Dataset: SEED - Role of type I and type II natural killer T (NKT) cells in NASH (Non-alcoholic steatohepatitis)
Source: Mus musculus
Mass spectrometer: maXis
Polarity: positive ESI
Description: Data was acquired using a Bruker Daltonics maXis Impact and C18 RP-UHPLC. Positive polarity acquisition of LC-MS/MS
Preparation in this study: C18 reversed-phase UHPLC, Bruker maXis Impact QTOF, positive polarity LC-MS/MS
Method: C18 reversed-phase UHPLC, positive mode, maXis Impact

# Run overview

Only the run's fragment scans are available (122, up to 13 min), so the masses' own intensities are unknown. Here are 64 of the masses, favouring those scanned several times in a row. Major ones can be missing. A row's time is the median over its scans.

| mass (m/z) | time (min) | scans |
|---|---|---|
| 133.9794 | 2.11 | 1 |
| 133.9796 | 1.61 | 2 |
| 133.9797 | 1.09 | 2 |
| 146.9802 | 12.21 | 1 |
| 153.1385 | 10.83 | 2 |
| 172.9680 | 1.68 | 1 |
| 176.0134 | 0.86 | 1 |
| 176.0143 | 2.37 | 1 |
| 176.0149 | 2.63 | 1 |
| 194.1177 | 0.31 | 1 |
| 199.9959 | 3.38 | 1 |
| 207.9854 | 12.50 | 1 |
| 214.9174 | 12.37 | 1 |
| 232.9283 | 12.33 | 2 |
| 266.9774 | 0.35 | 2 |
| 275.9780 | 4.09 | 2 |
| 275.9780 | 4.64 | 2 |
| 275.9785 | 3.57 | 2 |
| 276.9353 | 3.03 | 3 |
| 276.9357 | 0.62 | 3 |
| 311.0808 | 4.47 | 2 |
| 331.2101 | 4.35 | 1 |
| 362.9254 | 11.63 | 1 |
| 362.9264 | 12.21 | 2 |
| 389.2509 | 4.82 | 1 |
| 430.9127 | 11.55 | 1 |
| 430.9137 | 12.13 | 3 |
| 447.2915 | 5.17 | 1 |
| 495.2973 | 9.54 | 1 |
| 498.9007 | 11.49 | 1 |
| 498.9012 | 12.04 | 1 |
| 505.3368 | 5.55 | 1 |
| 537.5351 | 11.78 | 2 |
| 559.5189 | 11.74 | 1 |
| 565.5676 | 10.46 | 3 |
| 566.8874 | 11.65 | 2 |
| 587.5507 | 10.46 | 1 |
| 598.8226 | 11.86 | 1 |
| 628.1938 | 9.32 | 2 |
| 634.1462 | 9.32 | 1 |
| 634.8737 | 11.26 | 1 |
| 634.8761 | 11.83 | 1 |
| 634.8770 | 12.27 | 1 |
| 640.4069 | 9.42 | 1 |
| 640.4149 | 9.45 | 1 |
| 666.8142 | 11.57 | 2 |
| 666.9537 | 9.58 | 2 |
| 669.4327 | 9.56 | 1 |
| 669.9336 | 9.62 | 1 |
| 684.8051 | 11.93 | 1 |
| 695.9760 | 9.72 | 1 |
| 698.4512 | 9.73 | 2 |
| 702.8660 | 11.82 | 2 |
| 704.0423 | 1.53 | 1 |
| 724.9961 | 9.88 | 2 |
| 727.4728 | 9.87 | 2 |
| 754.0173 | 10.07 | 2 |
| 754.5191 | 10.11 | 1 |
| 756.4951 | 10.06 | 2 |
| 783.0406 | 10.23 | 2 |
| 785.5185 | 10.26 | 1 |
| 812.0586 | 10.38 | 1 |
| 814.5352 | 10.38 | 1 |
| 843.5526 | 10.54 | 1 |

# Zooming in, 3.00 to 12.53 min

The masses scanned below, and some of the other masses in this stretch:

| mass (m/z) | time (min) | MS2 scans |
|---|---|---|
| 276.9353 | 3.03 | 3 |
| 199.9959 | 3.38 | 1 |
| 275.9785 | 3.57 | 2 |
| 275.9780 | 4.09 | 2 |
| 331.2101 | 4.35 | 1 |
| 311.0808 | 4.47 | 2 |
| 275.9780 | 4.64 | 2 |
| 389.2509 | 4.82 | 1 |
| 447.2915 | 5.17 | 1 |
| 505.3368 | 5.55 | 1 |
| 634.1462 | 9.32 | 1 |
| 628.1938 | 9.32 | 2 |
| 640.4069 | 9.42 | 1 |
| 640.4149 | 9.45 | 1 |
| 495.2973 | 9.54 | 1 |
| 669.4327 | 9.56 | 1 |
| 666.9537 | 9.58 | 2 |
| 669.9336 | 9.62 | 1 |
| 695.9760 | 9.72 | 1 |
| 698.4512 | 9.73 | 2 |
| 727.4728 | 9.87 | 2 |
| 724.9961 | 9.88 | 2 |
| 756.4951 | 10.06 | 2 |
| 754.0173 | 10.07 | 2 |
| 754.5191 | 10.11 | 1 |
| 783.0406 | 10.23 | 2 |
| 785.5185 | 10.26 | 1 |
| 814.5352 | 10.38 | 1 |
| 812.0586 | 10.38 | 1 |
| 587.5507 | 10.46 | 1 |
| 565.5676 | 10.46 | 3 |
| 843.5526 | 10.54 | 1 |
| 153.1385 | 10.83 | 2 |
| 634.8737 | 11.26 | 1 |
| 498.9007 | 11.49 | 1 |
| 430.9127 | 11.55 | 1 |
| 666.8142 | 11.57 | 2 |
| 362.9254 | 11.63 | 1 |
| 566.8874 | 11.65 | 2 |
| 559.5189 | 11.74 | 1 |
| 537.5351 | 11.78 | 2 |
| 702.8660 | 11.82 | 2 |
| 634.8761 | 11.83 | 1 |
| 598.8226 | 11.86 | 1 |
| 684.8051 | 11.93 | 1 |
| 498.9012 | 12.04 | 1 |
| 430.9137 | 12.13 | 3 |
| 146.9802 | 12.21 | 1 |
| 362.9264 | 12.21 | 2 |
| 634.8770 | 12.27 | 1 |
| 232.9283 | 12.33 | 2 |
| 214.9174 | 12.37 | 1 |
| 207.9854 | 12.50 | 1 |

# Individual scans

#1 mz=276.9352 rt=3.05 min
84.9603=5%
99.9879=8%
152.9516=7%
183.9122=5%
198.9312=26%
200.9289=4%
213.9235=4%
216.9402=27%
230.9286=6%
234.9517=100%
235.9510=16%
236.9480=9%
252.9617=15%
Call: Likely inorganic or metal-containing ion. Confidence 0.80.

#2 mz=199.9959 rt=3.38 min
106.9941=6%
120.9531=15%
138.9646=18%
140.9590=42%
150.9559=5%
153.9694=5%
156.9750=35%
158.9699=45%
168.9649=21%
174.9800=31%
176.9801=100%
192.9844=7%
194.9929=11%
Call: Likely inorganic or metal-containing ion. Confidence 0.80.

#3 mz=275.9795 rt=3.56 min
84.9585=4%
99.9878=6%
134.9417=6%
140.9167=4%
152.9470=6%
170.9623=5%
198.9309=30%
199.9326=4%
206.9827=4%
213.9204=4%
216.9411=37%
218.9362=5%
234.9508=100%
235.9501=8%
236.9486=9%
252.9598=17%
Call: Likely inorganic or metal-containing ion. Confidence 0.80.

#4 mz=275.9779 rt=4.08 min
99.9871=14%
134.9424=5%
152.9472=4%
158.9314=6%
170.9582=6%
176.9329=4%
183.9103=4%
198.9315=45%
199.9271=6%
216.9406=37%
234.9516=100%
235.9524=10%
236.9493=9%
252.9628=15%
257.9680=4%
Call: Likely inorganic or metal-containing ion. Confidence 0.80.

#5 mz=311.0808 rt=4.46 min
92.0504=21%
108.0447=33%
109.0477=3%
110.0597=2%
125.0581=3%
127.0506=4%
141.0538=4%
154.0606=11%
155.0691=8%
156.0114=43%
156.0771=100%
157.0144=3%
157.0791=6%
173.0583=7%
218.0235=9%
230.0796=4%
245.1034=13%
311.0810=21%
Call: Likely Sulfadimethoxine, COc1cc(NS(=O)(=O)c2ccc(N)cc2)nc(OC)n1 (C12H14N4O4S, [M+H]+). Confidence 0.79. Likely class: Benzene and substituted derivatives.
Ranked candidates for C12H14N4O4S [M+H]+: 79% Sulfadimethoxine, COc1cc(NS(=O)(=O)c2ccc(N)cc2)nc(OC)n1; 9% sulphamoprine, COc1cc(OC)nc(NS(=O)(=O)c2ccc(N)cc2)n1; 5% Sulfadoxine, COc1ncnc(NS(=O)(=O)c2ccc(N)cc2)c1OC; 7% none of these
Peaks: 92.0504 C6H6N+ (*c1ccc(N)cc1); 108.0447 C6H6NO+; 154.0606 C6H8N3O2+ (*Nc1cc(OC)nc(OC)n1); 156.0114 C6H6NO2S+ (*S(=O)(=O)c1ccc(N)cc1); 156.0771 C6H10N3O2+ (*Nc1cc(OC)nc(OC)n1); 218.0235 C6H8N3O4S+ (*S(=O)(=O)Nc1cc(OC)nc(OC)n1); 245.1034 C12H13N4O2+ (H2O2S lost); 311.0810 precursor

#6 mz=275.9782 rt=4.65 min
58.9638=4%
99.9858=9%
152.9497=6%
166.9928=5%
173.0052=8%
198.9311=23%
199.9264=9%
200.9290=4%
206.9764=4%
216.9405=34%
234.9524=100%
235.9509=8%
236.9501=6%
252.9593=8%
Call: Likely inorganic or metal-containing ion. Confidence 0.80.

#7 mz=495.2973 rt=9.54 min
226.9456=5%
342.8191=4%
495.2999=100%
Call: Tentative composition C33H39N2O2+. A better scan would help confirm this.

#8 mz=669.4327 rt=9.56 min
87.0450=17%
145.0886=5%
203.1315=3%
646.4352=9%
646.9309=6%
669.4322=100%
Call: Tentative composition C40H61O8+. A better scan would help confirm this.

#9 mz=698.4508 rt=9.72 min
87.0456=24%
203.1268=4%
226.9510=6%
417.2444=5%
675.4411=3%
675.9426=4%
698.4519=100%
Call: Likely siloxane background ion. A better scan would help confirm this. Confidence 0.93.

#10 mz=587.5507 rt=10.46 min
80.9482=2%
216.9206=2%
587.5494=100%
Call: Likely inorganic or metal-containing ion. A better scan would help confirm this. Confidence 0.78.

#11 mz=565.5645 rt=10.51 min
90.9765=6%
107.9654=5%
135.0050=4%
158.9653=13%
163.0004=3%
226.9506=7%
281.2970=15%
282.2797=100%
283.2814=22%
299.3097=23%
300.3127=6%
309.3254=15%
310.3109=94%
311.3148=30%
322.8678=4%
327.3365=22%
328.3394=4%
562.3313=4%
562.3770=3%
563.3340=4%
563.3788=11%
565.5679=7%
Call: Tentative composition C36H73N2O2+. This spectrum alone may not be enough to confirm it. Confidence 0.67.
Ranked candidates for C36H72N2O2 [M+H]+: 10% N-[2-(hexadecanoylamino)ethyl]octadecanamide, CCCCCCCCCCCCCCCCCC(=O)NCCNC(=O)CCCCCCCCCCCCCCC; 4% CCCCCCCCCCCCCCCC(=O)NCCN(CC)C(=O)CCCCCCCCCCCCCCC (in silico); 86% none of these
Peaks: 281.2970 C18H37N2+; 282.2797 C18H36NO+; 309.3254 C20H41N2+; 310.3109 C20H40NO+; 327.3365 C20H43N2O+; 565.5679 precursor

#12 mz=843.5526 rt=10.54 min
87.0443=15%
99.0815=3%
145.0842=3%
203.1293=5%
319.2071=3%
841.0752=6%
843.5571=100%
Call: Unassigned.

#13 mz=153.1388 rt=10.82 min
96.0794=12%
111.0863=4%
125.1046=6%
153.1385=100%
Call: Ion formula C9H17N2+; adduct and structure open. A better scan would help confirm this.

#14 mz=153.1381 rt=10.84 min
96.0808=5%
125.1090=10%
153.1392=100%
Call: Ion formula C9H17N2+; adduct and structure open. A better scan would help confirm this.

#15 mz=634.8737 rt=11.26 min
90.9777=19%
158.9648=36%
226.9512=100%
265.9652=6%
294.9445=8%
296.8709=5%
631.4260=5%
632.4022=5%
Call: Likely salt cluster ion. Confidence 0.80.

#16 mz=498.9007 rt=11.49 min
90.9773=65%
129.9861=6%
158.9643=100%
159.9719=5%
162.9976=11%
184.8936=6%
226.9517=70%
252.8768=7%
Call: Likely salt cluster ion. Confidence 0.96.

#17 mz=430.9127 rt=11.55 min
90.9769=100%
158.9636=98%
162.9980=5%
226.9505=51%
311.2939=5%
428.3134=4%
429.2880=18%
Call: Likely salt cluster ion. Confidence 0.80.

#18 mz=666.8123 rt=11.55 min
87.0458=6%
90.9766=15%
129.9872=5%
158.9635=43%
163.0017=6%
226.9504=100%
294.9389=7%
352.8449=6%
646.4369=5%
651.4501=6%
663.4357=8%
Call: Likely inorganic or metal-containing ion. Confidence 0.80.

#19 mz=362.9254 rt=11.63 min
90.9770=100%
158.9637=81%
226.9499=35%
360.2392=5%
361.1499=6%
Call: Likely salt cluster ion. Confidence 0.80.

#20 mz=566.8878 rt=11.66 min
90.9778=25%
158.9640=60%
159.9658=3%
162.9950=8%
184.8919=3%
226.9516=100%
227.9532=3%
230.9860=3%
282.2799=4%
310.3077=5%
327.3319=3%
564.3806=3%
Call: Likely salt cluster ion. Confidence 0.80.

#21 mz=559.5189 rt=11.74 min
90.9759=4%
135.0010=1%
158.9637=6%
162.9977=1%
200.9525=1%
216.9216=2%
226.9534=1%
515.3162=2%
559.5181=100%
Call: Ion formula C34H68N2NaO2+; adduct and structure open. Another ion of the same compound would help confirm this.

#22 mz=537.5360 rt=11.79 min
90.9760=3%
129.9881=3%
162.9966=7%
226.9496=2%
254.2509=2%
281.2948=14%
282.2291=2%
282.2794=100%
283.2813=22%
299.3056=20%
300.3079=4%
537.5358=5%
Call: Tentatively N-[2-(hexadecanoylamino)ethyl]hexadecanamide, CCCCCCCCCCCCCCCC(=O)NCCNC(=O)CCCCCCCCCCCCCCC or a related isomer (C34H68N2O2, [M+H]+). Confidence 0.67. Likely class: Fatty Acyls.
Peaks: 281.2948 C18H37N2+; 282.2794 C18H36NO+; 299.3056 C18H39N2O+; 537.5358 precursor

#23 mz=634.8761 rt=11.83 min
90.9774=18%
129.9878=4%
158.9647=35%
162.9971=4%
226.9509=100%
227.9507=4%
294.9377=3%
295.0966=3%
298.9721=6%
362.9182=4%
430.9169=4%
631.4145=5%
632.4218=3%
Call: Likely salt cluster ion. Confidence 0.80.

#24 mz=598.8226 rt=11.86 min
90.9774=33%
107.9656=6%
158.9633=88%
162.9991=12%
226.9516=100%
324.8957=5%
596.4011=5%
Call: Likely inorganic or metal-containing ion. Confidence 0.80.

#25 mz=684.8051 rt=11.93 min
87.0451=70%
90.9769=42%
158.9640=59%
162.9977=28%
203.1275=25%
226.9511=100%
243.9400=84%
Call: Likely inorganic or metal-containing ion. Confidence 0.80.

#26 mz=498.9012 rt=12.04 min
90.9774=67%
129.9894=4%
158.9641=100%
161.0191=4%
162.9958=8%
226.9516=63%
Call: Likely salt cluster ion. Confidence 0.96.

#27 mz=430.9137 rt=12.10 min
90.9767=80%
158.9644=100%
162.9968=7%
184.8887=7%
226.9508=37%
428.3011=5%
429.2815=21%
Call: Likely salt cluster ion. Confidence 0.84.

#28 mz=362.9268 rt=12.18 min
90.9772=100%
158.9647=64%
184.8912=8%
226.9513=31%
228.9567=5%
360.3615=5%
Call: Likely salt cluster ion. Confidence 0.80.

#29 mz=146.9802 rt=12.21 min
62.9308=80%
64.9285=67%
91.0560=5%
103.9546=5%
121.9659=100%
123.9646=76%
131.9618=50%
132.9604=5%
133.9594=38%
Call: Likely inorganic or metal-containing ion. Confidence 0.80.

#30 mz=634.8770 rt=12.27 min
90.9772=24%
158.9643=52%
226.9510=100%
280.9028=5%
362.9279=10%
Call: Likely salt cluster ion. Confidence 0.80.

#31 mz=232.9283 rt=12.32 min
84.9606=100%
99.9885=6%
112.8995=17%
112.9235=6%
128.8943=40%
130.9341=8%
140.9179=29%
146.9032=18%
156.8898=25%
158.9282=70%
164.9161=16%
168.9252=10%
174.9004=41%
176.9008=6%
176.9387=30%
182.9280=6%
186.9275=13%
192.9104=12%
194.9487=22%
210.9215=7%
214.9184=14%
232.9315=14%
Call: Likely inorganic or metal-containing ion. Confidence 0.80.

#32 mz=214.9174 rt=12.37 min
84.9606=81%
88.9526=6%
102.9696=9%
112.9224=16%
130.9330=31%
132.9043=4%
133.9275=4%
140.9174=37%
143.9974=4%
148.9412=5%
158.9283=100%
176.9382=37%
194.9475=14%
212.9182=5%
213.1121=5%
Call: Likely inorganic or metal-containing ion. Confidence 0.80.

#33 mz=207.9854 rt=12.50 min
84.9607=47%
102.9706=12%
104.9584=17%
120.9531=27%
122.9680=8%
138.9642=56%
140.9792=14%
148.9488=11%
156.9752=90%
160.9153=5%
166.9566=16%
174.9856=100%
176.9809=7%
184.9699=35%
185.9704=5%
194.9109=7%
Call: Likely inorganic or metal-containing ion. Confidence 0.80.

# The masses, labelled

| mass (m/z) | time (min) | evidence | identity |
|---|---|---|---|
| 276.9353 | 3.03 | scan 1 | probably an inorganic or metal-containing ion |
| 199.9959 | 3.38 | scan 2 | probably an inorganic or metal-containing ion |
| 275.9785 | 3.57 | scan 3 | probably an inorganic or metal-containing ion |
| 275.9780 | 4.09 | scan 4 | probably an inorganic or metal-containing ion |
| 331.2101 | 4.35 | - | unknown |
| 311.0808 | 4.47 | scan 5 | likely Sulfadimethoxine, C12H14N4O4S [M+H]+, often an added standard |
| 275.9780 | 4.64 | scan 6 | probably an inorganic or metal-containing ion |
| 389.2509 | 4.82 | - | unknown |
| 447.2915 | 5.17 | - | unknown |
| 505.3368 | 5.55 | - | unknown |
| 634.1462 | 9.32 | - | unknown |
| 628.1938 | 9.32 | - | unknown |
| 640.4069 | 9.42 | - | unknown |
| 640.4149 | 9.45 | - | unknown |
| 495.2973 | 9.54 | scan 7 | tentatively C33H39N2O2+ |
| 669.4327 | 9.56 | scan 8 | tentatively C40H61O8+ |
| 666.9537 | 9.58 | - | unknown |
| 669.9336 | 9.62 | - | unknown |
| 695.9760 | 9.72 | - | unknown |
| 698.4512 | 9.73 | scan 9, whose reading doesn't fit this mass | unknown |
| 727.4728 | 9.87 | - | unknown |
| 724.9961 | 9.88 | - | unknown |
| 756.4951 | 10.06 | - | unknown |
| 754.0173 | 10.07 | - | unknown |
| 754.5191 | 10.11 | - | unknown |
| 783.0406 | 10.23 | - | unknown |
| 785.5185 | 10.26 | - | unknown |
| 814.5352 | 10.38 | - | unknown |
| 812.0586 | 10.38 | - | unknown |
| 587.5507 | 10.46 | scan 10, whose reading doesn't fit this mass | unknown |
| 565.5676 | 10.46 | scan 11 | tentatively C36H73N2O2+ |
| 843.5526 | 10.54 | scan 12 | unknown |
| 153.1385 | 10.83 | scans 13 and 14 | probably C9H17N2+ |
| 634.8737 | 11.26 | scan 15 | probably a salt cluster ion |
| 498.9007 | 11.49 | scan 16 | probably a salt cluster ion |
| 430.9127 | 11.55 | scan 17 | probably a salt cluster ion |
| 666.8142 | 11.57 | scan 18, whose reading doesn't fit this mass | unknown |
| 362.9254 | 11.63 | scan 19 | probably a salt cluster ion |
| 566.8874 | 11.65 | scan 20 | probably a salt cluster ion |
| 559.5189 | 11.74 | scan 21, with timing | probably [M+Na]+ of the molecule that gives 537.5351 (tentatively N-[2-(hexadecanoylamino)ethyl]hexadecanamide or an isomer), usually a lab contaminant |
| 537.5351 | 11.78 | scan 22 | tentatively N-[2-(hexadecanoylamino)ethyl]hexadecanamide or an isomer, C34H68N2O2 [M+H]+, usually a lab contaminant |
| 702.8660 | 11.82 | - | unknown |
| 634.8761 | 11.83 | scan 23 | probably a salt cluster ion |
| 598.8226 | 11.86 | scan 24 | probably an inorganic or metal-containing ion |
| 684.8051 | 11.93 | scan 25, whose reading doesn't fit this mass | unknown |
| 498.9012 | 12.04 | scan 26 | probably a salt cluster ion |
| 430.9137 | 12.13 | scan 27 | probably a salt cluster ion |
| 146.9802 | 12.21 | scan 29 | probably an inorganic or metal-containing ion |
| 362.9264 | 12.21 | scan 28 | probably a salt cluster ion |
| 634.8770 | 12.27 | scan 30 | probably a salt cluster ion |
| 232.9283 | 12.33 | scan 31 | probably an inorganic or metal-containing ion |
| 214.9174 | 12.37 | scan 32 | probably an inorganic or metal-containing ion |
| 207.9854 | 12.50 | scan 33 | probably an inorganic or metal-containing ion |

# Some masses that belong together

- At 11.78 min, 2 masses probably come from one molecule, tentatively N-[2-(hexadecanoylamino)ethyl]hexadecanamide or an isomer (C34H68N2O2), usually a lab contaminant: 537.5351 [M+H]+ and 559.5189 [M+Na]+.